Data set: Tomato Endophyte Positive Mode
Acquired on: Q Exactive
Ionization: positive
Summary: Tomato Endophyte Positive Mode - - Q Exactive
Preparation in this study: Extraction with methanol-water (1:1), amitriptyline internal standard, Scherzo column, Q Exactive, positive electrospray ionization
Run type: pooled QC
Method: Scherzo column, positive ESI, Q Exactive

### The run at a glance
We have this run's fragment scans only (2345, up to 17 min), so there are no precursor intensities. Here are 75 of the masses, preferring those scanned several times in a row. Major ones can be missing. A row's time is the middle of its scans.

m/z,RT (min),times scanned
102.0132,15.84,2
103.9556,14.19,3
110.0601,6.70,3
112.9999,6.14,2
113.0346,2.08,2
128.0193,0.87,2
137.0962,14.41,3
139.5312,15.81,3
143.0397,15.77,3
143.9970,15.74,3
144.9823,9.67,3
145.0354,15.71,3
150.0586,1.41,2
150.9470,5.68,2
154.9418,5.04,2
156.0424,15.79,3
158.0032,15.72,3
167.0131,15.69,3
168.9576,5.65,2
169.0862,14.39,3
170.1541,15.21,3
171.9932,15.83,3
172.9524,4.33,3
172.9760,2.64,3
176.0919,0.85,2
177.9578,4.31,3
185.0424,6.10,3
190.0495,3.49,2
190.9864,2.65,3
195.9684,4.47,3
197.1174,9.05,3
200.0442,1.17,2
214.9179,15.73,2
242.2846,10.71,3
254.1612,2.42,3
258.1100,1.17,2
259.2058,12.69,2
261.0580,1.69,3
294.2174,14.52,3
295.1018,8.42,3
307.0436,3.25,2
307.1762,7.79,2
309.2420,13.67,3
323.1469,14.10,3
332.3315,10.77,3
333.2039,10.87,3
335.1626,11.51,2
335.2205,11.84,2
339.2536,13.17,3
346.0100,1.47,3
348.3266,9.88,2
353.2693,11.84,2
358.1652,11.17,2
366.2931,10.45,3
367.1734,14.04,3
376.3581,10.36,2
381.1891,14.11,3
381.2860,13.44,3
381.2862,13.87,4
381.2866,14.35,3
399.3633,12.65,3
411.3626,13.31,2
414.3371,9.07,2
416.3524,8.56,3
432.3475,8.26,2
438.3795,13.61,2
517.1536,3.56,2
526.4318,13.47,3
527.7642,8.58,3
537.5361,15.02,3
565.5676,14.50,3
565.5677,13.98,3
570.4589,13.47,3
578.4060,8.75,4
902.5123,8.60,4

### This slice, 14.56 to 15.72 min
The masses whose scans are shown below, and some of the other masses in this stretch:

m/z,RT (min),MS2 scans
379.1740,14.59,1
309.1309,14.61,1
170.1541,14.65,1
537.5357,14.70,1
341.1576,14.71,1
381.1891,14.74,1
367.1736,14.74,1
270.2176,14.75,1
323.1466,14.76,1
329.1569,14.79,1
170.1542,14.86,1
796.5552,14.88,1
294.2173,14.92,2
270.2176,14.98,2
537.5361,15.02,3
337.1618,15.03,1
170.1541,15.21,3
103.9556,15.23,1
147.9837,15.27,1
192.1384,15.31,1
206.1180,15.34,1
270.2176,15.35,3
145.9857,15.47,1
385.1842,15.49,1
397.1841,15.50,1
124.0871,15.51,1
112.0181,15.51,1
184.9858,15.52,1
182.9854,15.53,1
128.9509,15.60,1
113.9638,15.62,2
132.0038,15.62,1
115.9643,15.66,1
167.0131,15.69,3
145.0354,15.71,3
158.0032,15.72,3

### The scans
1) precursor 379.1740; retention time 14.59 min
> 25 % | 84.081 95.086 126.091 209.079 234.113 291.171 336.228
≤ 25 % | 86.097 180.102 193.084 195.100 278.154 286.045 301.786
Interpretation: Fragments with one fitting formula: 95.086 C7H11+, 86.097 C5H12N+, 84.081 C5H10N+. Often a marker: 86.097 (leucine or isoleucine immonium), 84.081 (lysine or pipecolate immonium); isomers are possible.

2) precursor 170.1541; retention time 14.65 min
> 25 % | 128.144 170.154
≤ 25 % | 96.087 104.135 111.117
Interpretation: C10H20NO+; most likely C10H19NO as [M+H]+. No structure assigned.
Peaks: 111.117: C8H15+; 128.144: C8H18N+; 170.154: C10H20NO+ (precursor)

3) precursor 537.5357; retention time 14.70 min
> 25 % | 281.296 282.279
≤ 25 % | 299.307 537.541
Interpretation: [M+H]+ of C34H68N2O2; probably N-[2-(hexadecanoylamino)ethyl]hexadecanamide, CCCCCCCCCCCCCCCC(=O)NCCNC(=O)CCCCCCCCCCCCCCC or a near isomer.
Peaks: 281.296: C18H37N2+; 282.279: C18H36NO+; 299.307: C18H39N2O+; 537.541: C34H69N2O2+ (precursor)

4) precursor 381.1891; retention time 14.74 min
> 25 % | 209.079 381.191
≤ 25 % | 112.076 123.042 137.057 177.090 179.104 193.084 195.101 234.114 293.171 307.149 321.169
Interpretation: C18H30NaO7+; most likely C18H30O7 as [M+Na]+. No structure assigned.
Peaks: 123.042: C5H8NaO2+; 137.057: C6H10NaO2+; 177.090: C9H14NaO2+; 179.104: C9H16NaO2+; 193.084: C9H14NaO3+; 209.079: C9H14NaO4+; 381.191: C18H30NaO7+ (precursor)

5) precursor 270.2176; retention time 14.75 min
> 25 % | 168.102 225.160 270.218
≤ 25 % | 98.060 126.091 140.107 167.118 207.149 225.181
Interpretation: C14H28N3O2+; most likely C14H27N3O2 as [M+H]+. No structure assigned.
Peaks: 98.060: C5H8NO+; 126.091: C7H12NO+; 140.107: C8H14NO+; 167.118: C9H15N2O+; 168.102: C9H14NO2+; 207.149: C12H19N2O+; 225.160: C12H21N2O2+; 270.218: C14H28N3O2+ (precursor)

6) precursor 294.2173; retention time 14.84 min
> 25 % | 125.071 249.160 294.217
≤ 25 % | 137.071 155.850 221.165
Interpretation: Losses from the precursor: C2H7N to 249.160. Ranked ion formulas (unconfirmed): C16H28N3O2+, score 0.65. If C16H28N3O2+: fragment formulas: 249.160 C14H21N2O2+, 221.165 C13H21N2O+, 137.071 C7H9N2O+, 125.071 C6H9N2O+.

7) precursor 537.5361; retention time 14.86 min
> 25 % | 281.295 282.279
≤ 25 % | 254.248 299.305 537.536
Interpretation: [M+H]+ of C34H68N2O2; probably N-[2-(hexadecanoylamino)ethyl]hexadecanamide, CCCCCCCCCCCCCCCC(=O)NCCNC(=O)CCCCCCCCCCCCCCC or a near isomer.
Peaks: 281.295: C18H37N2+; 282.279: C18H36NO+; 299.305: C18H39N2O+; 537.536: C34H69N2O2+ (precursor)

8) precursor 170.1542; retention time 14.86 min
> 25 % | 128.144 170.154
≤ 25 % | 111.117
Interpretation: C10H20NO+; most likely C10H19NO as [M+H]+. No structure assigned.
Peaks: 111.117: C8H15+; 128.144: C8H18N+; 170.154: C10H20NO+ (precursor)

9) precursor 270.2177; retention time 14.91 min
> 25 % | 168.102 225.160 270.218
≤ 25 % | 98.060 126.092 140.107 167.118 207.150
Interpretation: C14H28N3O2+; most likely C14H27N3O2 as [M+H]+. No structure assigned.
Peaks: 98.060: C5H8NO+; 126.092: C7H12NO+; 140.107: C8H14NO+; 167.118: C9H15N2O+; 168.102: C9H14NO2+; 207.150: C12H19N2O+; 225.160: C12H21N2O2+; 270.218: C14H28N3O2+ (precursor)

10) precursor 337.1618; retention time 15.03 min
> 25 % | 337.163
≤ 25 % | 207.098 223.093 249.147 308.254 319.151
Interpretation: Best ion formula, uncertain: C16H26NaO6+. This scan alone may not settle the call.

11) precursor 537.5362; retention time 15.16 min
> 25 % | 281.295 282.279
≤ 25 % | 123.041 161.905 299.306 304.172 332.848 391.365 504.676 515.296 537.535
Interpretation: [M+H]+ of C34H68N2O2; probably N-[2-(hexadecanoylamino)ethyl]hexadecanamide, CCCCCCCCCCCCCCCC(=O)NCCNC(=O)CCCCCCCCCCCCCCC or a near isomer.
Peaks: 281.295: C18H37N2+; 282.279: C18H36NO+; 299.306: C18H39N2O+; 537.535: C34H69N2O2+ (precursor)

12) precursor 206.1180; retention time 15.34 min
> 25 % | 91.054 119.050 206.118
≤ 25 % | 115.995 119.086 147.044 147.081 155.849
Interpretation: The ion is C12H16NO2+.
Peaks: 91.054: C7H7+; 119.050: C8H7O+; 119.086: C9H11+; 147.044: C9H7O2+; 147.081: C10H11O+; 206.118: C12H16NO2+ (precursor)

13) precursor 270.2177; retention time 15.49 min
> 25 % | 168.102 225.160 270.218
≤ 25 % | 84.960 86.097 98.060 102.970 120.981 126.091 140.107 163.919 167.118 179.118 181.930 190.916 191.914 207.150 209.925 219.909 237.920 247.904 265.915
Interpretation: C14H28N3O2+; most likely C14H27N3O2 as [M+H]+. No structure assigned.
Peaks: 98.060: C5H8NO+; 126.091: C7H12NO+; 140.107: C8H14NO+; 167.118: C9H15N2O+; 168.102: C9H14NO2+; 207.150: C12H19N2O+; 225.160: C12H21N2O2+; 270.218: C14H28N3O2+ (precursor)

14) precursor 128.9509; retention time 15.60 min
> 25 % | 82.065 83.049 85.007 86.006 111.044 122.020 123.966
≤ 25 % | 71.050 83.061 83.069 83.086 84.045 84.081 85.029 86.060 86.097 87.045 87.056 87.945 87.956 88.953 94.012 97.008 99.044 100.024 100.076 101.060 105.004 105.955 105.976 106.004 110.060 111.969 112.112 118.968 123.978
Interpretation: No confident match or formula.

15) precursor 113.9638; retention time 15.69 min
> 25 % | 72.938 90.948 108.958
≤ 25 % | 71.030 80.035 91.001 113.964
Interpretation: Probably not a sample metabolite as such: iron adduct ion, FeC2H4NO+.

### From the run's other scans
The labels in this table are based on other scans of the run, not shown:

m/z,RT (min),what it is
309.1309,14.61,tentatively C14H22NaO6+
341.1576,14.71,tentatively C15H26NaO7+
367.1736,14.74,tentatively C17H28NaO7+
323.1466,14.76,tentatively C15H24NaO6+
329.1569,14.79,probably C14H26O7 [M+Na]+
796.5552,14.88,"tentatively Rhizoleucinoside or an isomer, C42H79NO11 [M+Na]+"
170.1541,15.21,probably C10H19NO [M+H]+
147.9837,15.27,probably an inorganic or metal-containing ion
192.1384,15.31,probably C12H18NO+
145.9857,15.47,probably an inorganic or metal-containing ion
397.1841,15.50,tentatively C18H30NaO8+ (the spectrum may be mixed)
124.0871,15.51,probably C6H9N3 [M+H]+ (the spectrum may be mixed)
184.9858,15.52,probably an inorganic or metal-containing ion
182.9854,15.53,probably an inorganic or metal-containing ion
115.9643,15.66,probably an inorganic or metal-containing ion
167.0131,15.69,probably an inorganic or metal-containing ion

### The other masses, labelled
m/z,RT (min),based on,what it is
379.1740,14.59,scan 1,no label
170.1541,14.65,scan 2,probably C10H19NO [M+H]+
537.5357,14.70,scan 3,"likely N-[2-(hexadecanoylamino)ethyl]hexadecanamide or an isomer, C34H68N2O2 [M+H]+, usually a lab contaminant"
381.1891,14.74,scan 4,probably C18H30O7 [M+Na]+
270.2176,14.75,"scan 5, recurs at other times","probably C14H27N3O2 [M+H]+ (perhaps background, or a peak's tail)"
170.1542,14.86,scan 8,probably C10H19NO [M+H]+
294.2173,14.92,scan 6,no label
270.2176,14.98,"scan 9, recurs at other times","probably C14H27N3O2 [M+H]+ (perhaps background, or a peak's tail)"
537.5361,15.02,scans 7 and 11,"likely N-[2-(hexadecanoylamino)ethyl]hexadecanamide or an isomer, C34H68N2O2 [M+H]+, usually a lab contaminant"
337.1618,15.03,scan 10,tentatively C16H26NaO6+
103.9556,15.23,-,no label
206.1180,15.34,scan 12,C12H16NO2+
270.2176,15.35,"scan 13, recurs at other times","probably C14H27N3O2 [M+H]+ (perhaps background, or a peak's tail)"
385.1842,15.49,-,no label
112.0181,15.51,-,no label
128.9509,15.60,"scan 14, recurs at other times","no label (perhaps background, or a peak's tail)"
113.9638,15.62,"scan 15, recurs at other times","probably an iron adduct ion (perhaps background, or a peak's tail)"
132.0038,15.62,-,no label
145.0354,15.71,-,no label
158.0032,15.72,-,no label